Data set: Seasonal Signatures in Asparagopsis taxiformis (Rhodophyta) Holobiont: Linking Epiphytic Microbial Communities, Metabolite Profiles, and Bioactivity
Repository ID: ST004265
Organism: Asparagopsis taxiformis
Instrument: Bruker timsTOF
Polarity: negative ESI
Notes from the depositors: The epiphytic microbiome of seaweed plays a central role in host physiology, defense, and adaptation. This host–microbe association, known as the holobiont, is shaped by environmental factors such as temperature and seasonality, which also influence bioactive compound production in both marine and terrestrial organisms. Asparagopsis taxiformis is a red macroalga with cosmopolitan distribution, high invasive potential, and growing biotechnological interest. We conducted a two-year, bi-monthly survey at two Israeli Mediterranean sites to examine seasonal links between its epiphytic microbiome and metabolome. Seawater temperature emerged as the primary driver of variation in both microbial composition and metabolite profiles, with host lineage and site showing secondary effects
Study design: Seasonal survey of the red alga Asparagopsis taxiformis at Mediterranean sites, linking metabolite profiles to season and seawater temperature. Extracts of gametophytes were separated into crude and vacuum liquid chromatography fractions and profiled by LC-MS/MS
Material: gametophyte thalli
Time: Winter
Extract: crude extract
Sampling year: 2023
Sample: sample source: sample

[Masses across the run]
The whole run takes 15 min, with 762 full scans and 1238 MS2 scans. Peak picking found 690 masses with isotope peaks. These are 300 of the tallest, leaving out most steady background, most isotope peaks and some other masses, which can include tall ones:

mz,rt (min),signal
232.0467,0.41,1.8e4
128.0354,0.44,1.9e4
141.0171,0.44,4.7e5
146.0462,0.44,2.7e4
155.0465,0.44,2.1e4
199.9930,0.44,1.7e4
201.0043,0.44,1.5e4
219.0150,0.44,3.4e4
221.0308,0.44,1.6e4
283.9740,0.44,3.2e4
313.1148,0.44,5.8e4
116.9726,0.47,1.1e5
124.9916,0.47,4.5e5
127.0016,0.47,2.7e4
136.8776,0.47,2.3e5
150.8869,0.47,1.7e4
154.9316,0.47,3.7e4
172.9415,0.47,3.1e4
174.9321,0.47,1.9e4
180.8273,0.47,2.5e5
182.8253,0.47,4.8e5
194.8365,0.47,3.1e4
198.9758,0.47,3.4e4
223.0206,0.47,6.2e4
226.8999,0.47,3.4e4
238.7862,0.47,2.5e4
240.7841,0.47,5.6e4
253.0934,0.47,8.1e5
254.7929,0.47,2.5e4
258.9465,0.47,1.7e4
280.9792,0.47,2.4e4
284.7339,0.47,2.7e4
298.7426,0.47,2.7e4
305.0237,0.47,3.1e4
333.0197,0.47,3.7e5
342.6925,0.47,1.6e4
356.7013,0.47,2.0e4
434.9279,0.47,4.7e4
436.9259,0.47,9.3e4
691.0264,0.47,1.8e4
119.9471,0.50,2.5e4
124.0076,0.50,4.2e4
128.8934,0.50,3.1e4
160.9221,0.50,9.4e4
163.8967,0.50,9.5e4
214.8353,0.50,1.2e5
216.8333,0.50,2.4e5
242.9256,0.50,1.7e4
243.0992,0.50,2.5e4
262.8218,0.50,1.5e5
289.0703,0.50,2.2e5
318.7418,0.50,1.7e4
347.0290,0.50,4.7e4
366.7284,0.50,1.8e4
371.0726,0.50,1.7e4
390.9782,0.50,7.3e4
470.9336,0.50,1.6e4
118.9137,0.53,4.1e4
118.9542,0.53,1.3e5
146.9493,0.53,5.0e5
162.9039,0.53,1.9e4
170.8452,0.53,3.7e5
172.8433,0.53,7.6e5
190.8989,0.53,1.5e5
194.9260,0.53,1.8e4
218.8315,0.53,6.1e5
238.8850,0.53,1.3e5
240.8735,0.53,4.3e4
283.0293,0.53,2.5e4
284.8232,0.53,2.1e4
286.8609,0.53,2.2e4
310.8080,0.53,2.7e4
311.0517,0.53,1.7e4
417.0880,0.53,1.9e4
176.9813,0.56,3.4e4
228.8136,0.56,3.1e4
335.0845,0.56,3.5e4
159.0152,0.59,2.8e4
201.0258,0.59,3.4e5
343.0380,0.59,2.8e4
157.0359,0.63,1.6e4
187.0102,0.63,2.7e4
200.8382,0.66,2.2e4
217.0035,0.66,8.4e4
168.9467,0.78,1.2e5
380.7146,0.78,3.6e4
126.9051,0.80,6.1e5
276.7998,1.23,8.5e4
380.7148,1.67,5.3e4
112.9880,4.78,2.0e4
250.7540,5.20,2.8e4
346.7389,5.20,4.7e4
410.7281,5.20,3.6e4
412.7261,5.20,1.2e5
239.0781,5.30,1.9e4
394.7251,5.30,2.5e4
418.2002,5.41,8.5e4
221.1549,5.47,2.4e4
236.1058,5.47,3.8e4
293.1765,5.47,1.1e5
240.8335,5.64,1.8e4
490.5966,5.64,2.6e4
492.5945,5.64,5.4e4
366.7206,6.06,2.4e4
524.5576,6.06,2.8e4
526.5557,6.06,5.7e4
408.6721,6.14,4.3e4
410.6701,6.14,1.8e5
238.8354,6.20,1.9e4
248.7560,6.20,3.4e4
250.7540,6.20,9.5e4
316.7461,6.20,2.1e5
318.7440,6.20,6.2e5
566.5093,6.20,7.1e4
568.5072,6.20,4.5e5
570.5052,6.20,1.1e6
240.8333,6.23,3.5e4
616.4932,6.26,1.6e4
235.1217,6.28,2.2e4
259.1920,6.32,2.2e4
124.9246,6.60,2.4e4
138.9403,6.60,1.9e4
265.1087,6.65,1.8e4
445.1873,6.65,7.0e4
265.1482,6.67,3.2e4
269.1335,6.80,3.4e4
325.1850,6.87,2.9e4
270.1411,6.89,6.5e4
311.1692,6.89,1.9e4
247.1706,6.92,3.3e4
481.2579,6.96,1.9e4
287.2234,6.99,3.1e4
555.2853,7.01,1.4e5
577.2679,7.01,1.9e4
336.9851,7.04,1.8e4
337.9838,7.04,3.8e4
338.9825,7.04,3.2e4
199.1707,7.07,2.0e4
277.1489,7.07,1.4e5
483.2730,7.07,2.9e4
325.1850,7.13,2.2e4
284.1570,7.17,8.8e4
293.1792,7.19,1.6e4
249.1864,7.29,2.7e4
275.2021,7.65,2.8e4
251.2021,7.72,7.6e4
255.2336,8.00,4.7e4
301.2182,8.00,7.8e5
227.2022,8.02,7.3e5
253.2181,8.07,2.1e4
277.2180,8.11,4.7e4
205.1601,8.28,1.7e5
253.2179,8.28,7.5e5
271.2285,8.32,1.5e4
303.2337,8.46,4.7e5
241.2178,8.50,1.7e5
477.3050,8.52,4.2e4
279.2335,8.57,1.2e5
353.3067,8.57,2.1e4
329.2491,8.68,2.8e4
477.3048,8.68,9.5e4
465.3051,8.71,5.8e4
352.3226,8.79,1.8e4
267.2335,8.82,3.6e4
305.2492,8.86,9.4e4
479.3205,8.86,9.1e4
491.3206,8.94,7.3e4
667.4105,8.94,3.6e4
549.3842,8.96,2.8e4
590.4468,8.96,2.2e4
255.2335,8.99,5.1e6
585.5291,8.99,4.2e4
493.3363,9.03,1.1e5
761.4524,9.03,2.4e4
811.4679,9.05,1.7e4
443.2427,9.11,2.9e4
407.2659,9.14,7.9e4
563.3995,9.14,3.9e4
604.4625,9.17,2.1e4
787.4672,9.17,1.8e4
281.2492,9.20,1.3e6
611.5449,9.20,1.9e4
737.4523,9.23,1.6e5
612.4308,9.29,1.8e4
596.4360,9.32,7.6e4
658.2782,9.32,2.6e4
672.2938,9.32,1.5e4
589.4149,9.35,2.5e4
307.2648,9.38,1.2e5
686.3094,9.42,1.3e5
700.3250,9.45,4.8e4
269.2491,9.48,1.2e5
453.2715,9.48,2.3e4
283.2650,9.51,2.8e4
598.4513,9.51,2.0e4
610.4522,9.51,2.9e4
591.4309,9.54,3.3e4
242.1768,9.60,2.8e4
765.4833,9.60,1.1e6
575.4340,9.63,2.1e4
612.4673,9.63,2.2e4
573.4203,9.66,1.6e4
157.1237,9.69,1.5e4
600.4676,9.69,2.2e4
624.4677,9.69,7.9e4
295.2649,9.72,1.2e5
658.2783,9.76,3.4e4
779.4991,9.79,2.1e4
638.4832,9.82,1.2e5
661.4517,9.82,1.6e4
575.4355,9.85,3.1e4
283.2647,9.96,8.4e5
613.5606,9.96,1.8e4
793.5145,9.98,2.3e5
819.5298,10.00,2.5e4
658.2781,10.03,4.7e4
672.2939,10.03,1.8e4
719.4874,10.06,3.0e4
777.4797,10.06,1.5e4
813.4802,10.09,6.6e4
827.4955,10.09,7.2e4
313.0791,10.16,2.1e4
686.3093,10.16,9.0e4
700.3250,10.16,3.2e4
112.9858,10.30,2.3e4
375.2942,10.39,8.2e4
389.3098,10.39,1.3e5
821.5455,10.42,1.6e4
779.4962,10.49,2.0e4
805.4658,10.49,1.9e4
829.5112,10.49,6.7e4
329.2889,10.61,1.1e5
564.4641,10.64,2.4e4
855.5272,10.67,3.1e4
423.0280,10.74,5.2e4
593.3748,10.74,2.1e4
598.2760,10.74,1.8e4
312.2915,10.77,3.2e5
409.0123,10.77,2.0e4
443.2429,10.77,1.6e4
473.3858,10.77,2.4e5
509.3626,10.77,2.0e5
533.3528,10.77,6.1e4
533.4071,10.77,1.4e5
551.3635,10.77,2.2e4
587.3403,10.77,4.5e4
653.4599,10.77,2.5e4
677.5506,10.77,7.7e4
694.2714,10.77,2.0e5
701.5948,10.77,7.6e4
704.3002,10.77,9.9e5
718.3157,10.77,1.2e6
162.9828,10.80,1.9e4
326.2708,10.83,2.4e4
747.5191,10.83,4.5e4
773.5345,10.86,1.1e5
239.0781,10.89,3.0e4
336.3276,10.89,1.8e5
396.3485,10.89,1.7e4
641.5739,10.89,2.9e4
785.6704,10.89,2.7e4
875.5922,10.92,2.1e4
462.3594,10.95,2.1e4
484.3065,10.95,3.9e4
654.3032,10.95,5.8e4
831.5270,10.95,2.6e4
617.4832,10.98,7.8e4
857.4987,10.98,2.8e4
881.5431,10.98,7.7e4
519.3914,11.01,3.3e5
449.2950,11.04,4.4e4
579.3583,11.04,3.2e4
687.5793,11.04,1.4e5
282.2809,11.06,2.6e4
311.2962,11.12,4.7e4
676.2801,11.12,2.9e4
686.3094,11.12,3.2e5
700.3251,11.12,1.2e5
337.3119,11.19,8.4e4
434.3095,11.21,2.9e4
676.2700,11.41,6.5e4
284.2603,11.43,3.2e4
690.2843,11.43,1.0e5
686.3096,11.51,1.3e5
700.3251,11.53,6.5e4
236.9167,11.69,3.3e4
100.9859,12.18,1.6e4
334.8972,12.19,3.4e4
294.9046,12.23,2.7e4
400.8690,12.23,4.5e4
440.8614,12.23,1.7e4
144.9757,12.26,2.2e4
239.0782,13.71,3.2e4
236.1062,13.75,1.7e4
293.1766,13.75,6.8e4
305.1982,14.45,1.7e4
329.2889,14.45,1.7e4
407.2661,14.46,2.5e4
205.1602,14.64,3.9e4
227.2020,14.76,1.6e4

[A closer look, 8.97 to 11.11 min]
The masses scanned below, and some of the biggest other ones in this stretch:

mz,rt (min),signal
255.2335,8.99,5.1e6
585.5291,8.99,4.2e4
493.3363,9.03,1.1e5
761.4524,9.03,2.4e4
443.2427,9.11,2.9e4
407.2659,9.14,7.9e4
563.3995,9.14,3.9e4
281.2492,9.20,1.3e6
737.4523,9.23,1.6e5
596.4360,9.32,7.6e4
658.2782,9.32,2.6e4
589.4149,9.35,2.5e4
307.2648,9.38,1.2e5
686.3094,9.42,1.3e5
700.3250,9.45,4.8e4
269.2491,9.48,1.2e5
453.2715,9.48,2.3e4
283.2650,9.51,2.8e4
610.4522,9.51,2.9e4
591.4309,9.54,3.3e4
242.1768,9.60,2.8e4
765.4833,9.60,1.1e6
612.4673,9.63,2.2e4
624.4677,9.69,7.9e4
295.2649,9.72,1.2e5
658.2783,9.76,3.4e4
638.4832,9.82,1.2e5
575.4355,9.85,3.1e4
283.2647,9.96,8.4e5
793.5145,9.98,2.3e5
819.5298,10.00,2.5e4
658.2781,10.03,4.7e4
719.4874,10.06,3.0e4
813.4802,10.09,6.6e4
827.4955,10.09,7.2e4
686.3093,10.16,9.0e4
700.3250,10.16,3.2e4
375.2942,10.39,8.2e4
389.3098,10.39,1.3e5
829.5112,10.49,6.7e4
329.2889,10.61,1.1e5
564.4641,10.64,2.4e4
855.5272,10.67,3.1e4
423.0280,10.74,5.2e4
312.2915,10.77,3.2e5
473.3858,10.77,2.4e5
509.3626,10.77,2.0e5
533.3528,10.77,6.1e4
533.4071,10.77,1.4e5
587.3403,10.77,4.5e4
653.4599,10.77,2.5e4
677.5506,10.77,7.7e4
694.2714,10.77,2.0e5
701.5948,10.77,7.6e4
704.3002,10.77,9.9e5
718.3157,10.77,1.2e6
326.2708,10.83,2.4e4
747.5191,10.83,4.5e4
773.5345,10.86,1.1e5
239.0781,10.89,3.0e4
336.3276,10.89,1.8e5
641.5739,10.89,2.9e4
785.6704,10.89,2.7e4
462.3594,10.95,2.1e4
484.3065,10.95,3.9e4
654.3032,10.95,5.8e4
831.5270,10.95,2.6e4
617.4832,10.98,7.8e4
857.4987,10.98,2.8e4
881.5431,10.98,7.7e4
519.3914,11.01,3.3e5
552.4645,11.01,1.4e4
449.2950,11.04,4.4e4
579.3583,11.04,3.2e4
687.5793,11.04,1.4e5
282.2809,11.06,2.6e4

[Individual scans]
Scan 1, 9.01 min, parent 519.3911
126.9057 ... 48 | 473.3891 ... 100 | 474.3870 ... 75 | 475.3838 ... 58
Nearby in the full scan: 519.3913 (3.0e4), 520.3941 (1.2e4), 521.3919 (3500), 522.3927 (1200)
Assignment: The ion is C28H55O8-. This scan alone may not settle the call. Much of the strong signal is not assigned to this ion.

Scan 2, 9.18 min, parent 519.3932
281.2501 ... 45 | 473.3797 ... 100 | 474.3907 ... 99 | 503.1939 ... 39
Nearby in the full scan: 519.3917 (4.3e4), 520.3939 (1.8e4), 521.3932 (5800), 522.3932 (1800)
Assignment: Best ion formula, uncertain: C28H55O8-.

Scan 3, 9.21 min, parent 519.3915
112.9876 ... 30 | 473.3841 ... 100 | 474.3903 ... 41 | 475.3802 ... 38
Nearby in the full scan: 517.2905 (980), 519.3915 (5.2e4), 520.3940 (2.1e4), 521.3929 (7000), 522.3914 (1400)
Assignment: Best ion formula, uncertain: C28H55O8-.
Fragment ions:
112.9876: C4HO4-
473.3841: C27H53O6- (loss of CH2O2)

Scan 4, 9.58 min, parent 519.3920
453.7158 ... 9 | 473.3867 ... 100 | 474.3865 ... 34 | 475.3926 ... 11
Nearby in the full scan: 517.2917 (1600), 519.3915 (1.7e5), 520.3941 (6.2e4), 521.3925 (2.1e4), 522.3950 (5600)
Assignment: The ion is C28H55O8-. This scan alone may not settle the call.
Fragment ions:
473.3867: C27H53O6- (loss of CH2O2)

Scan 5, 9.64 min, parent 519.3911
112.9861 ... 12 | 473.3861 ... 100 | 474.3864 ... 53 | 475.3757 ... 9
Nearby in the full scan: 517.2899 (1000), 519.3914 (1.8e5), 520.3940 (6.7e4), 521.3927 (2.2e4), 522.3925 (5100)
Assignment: Best ion formula, uncertain: C28H55O8-. This scan alone may not settle the call.
Fragment ions:
473.3861: C27H53O6- (loss of CH2O2)

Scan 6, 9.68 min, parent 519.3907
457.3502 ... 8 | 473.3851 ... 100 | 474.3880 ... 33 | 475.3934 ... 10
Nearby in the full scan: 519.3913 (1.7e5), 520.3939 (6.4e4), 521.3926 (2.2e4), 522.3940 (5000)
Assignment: The ion is C28H55O8-. This scan alone may not settle the call.
Fragment ions:
473.3851: C27H53O6- (loss of CH2O2)

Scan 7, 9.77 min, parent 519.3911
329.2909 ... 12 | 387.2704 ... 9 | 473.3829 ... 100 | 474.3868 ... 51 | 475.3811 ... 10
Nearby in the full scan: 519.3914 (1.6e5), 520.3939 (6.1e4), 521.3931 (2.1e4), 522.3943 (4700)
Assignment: The ion is C28H55O8-. This scan alone may not settle the call.

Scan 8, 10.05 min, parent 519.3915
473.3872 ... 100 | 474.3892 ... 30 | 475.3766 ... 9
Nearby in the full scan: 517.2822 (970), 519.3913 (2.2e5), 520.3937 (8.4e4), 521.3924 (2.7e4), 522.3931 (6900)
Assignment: Best ion formula, uncertain: C28H55O8-.

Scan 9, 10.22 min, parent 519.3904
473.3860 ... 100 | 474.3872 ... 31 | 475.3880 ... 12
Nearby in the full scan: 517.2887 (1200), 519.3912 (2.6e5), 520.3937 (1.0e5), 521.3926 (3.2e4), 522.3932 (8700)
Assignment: Best ion formula, uncertain: C28H55O8-.
Fragment ions:
473.3860: C27H53O6- (loss of CH2O2)

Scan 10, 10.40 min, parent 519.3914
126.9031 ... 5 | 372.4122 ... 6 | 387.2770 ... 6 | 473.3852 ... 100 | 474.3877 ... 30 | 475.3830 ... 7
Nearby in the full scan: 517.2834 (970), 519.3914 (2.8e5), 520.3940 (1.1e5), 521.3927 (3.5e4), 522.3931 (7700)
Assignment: The ion is C28H55O8-. This scan alone may not settle the call.
Fragment ions:
387.2770: C21H39O6- (loss of C7H16O2)
473.3852: C27H53O6- (loss of CH2O2)

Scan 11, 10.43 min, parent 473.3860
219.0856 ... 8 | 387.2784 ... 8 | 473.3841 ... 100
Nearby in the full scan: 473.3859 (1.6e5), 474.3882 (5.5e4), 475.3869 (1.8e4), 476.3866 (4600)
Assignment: Best ion formula, uncertain: C27H53O6-. This scan alone may not settle the call.

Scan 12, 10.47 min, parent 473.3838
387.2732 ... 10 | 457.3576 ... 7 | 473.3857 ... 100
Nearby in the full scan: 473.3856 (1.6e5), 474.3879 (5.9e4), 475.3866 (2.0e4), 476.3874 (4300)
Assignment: Best ion formula, uncertain: C27H53O6-. This scan alone may not settle the call.

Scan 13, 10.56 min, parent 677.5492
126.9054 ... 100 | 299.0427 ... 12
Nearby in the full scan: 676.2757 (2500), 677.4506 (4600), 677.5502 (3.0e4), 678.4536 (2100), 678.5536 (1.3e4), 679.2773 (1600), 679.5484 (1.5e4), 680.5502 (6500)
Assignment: Likely inorganic or metal-containing ion. This scan alone may not settle the call.

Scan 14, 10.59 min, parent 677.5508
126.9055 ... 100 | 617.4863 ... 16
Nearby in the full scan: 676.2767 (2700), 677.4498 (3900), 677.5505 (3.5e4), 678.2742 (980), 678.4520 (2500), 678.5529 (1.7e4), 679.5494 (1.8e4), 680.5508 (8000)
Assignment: Likely inorganic or metal-containing ion. This scan alone may not settle the call.

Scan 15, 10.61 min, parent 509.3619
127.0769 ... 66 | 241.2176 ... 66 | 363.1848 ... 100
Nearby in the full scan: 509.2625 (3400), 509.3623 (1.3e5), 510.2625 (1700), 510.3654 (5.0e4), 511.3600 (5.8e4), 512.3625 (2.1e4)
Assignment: Best ion formula, uncertain: C27H54ClO6-. This ion alone may not settle the call.
Fragment ions:
127.0769: C7H11O2-
241.2176: C15H29O2-

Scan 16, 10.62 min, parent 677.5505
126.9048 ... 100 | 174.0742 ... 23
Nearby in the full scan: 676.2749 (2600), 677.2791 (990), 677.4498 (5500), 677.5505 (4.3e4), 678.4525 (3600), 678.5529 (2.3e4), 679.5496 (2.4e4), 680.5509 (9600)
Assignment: Likely inorganic or metal-containing ion. This scan alone may not settle the call.

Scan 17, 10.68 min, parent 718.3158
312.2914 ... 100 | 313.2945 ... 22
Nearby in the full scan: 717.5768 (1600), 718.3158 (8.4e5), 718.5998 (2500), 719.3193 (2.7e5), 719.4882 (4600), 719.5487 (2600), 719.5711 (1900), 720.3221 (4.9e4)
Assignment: Best formula C38H44F3N7O2S as [M-H]-; not identified further.

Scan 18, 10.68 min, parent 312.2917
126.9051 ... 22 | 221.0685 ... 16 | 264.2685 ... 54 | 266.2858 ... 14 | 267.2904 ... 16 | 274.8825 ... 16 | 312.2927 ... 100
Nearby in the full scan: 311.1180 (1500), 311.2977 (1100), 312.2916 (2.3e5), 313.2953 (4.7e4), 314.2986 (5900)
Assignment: The ion is C19H38NO2-. This scan alone may not settle the call.

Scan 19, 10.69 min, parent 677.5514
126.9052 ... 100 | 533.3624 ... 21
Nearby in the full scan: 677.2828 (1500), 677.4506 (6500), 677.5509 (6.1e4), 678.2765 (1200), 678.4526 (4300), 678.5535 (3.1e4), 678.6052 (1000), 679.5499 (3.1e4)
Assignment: Likely inorganic or metal-containing ion. This scan alone may not settle the call.

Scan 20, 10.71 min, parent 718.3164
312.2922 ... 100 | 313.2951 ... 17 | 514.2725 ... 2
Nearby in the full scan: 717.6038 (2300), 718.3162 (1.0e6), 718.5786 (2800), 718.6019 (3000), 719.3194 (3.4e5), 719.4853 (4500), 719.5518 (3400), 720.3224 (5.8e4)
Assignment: Ion C37H42F2N7O6-; neutral C37H43F2N7O6, RDBE 19; structure open.

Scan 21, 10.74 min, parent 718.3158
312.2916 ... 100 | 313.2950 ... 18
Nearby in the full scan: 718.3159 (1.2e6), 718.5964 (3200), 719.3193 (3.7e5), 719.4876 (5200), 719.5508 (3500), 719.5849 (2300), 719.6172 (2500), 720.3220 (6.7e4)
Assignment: Ion C37H42F2N7O6-; neutral C37H43F2N7O6, RDBE 19; structure open.

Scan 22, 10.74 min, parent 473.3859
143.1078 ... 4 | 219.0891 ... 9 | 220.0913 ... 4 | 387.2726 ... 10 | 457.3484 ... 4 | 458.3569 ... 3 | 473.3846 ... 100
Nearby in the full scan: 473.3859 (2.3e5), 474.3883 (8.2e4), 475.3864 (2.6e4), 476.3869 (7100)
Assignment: The ion is C27H53O6-. This scan alone may not settle the call.

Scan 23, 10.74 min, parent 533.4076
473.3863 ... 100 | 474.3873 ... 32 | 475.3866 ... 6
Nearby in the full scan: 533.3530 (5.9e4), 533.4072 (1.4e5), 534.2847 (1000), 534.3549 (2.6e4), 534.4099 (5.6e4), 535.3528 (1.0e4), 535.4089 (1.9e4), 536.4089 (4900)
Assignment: Best ion formula, uncertain: C29H57O8-. This ion alone may not settle the call.
Fragment ions:
473.3863: C27H53O6- (loss of C2H4O2)

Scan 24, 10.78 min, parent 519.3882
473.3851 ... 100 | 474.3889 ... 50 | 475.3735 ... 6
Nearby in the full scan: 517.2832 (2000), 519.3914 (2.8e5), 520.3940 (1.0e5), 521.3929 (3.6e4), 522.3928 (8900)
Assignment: Best ion formula, uncertain: C28H55O8-.
Fragment ions:
473.3851: C27H53O6- (loss of CH2O2)

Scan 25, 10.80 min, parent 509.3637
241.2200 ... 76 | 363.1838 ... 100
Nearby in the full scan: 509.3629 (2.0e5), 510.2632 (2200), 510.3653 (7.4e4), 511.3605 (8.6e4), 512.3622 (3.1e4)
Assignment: Elutes with scan 23, and together they fit one molecule, C27H54O6, as [M+CH3COO]- there and [M+Cl]- here. So this ion is probably C27H54ClO6-.

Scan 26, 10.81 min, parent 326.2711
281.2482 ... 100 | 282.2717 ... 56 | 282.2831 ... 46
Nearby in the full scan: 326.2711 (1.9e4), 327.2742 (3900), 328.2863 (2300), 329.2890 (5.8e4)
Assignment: The ion is C19H36NO3-. This scan alone may not settle the call.

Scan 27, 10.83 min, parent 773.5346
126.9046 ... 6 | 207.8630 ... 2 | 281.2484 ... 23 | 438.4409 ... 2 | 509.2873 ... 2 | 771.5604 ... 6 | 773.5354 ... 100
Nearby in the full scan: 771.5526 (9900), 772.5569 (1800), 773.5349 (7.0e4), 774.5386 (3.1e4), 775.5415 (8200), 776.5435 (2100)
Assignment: C42H78O10P-; most likely C42H79O10P as [M-H]-. No structure assigned. Class: Glycerophospholipids.
Fragment ions:
281.2484: C18H33O2-
509.2873: C24H46O9P-
773.5354: C42H78O10P- (precursor)

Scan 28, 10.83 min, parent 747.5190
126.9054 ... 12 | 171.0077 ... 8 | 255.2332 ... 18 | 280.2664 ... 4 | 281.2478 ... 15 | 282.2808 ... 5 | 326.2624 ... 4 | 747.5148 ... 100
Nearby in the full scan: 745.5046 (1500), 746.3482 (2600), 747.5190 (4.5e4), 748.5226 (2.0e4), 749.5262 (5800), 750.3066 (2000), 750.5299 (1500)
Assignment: C40H76O10P-; most likely C40H77O10P as [M-H]-. No structure assigned. Class: Glycerophospholipids.
Fragment ions:
255.2332: C16H31O2-
281.2478: C18H33O2-
326.2624: C23H34O-•
747.5148: C40H76O10P- (precursor)

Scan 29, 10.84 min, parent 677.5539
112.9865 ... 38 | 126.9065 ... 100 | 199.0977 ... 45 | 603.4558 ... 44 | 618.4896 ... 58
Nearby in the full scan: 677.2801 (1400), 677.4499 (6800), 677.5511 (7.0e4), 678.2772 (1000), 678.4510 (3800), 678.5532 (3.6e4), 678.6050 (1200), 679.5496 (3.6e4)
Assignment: Likely inorganic or metal-containing ion. This scan alone may not settle the call.

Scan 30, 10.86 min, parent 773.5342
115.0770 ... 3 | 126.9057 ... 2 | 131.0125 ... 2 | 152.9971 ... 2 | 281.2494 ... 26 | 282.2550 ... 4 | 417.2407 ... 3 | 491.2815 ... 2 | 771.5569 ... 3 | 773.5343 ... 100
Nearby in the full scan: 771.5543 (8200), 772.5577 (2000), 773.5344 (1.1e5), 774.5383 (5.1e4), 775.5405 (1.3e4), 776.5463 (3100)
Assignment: Lipid: PG 18:1_18:1 (C42H79O10P, [M-H]-).
Fragment ions:
115.0770: C6H11O2-
131.0125: CH8O5P-
281.2494: C18H33O2-
417.2407: C21H38O6P-
773.5343: C42H78O10P- (precursor)

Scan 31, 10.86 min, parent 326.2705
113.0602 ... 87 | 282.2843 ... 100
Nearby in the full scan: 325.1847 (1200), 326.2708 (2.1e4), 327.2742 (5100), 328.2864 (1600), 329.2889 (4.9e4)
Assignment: The ion is C19H36NO3-. This scan alone may not settle the call.

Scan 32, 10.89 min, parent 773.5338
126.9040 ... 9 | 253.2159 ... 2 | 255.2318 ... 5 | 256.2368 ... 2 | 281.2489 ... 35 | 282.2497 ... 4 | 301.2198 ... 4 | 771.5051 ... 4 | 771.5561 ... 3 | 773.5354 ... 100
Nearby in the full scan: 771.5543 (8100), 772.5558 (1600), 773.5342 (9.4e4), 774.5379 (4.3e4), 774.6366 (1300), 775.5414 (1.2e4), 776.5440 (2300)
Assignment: C42H78O10P-; most likely C42H79O10P as [M-H]-. No structure assigned. Class: Glycerophospholipids.
Fragment ions:
281.2489: C18H33O2-
773.5354: C42H78O10P- (precursor)

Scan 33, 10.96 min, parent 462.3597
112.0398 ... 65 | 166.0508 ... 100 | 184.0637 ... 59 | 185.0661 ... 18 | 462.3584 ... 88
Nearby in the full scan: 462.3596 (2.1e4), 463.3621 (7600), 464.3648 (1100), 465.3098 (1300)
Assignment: Best ion formula, uncertain: C28H48NO4-.
Fragment ions:
112.0398: C5H6NO2-
166.0508: C8H8NO3-
462.3584: C28H48NO4- (precursor)

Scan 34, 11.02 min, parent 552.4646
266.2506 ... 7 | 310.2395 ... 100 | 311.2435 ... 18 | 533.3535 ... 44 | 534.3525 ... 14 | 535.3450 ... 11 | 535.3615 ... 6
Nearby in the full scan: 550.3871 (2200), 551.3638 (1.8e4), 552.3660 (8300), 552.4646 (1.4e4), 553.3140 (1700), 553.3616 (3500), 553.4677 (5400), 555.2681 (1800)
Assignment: C33H62NO5-; most likely C33H63NO5 as [M-H]-. No structure assigned. Class: Carboxylic acids and derivatives.
Fragment ions:
310.2395: C18H32NO3-
Possible structures for C33H63NO5 [M-H]- (probability):
Topostin B-553, CCCCCCCCCCCCCC(CC(=O)NCC(=O)O)OC(=O)CCCCCCCCCCCC(C)C: 0.08
NAGly 15:0/16:0, CCCCCCCCCCCCCCC(=O)OC(CCCCCCCC)CCCCCCC(=O)NCC(=O)O: 0.07
CC(C)CCCCCCCCCCCC(=O)OC(CCCCCCCCCCC(C)C)CC(=O)NCC(=O)O: 0.05
not listed: 0.80

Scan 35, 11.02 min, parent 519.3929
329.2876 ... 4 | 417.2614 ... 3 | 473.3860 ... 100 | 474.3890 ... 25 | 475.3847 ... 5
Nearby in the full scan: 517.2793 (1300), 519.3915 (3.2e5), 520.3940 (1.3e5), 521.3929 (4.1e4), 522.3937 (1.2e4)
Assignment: Best ion formula, uncertain: C28H55O8-. This scan alone may not settle the call.
Fragment ions:
473.3860: C27H53O6- (loss of CH2O2)

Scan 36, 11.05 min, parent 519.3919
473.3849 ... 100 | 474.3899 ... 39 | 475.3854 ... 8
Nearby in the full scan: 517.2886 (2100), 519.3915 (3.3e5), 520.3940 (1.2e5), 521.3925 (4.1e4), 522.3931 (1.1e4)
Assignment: Best ion formula, uncertain: C28H55O8-.
Fragment ions:
473.3849: C27H53O6- (loss of CH2O2)

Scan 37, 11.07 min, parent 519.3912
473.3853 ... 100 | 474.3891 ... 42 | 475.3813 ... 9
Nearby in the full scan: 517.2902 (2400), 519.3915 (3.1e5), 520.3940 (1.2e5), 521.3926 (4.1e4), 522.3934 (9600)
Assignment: Best ion formula, uncertain: C28H55O8-.
Fragment ions:
473.3853: C27H53O6- (loss of CH2O2)

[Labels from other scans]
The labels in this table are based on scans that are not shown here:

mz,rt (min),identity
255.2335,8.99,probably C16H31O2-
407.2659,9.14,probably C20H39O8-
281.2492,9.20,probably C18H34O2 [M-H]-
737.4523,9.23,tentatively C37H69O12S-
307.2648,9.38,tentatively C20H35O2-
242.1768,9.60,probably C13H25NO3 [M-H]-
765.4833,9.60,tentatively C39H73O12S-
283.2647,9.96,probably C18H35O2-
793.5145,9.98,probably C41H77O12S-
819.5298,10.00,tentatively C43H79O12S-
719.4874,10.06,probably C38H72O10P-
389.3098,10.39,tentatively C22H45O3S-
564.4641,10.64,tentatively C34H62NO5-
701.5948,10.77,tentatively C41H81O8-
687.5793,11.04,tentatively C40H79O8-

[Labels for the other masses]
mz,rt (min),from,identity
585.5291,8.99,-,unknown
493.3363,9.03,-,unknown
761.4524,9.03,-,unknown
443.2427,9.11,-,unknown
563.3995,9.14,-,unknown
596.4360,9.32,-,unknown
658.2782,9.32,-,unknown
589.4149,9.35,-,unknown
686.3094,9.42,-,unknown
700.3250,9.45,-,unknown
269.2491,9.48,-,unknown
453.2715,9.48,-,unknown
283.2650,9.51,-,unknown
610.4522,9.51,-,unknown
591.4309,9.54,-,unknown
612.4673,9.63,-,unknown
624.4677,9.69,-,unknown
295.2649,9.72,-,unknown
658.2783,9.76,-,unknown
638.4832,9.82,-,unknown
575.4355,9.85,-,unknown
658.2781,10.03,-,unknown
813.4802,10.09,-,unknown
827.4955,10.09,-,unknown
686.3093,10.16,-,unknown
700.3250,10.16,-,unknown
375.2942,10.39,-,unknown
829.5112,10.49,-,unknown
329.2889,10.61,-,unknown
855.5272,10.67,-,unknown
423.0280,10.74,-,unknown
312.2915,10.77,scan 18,probably C19H38NO2-
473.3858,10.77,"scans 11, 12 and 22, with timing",probably [M-H]- of the molecule that gives 533.4071 (tentatively C27H54O6)
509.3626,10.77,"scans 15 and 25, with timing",probably [M+Cl]- of the molecule that gives 533.4071 (tentatively C27H54O6)
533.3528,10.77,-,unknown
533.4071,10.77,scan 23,"tentatively C29H57O8-, which with 473.3858 and 509.3626 fits [M+CH3COO]- of C27H54O6"
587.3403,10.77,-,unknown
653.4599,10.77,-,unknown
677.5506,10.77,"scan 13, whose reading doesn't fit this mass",unknown
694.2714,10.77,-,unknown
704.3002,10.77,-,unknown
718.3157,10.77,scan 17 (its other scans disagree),probably C38H44F3N7O2S [M-H]-
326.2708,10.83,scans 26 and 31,probably C19H36NO3-
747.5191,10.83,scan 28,probably C40H77O10P [M-H]-
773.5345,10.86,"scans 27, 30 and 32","PG 18:1_18:1 or its isomer BMP, C42H79O10P [M-H]-"
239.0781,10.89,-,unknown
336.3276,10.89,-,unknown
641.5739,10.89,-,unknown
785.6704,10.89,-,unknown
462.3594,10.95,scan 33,tentatively C28H48NO4-
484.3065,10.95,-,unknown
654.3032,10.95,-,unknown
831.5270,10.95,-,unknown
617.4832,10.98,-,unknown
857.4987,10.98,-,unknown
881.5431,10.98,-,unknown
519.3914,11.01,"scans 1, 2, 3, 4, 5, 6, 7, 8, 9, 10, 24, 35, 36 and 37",probably C28H55O8- (the spectrum may be mixed)
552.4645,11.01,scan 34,probably C33H63NO5 [M-H]-
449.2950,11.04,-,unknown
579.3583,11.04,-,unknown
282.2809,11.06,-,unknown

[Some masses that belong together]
- At 10.77 min, 3 masses probably come from one molecule, C27H54O6: 533.4071 [M+CH3COO]-, 473.3858 [M-H]- and 509.3626 [M+Cl]-.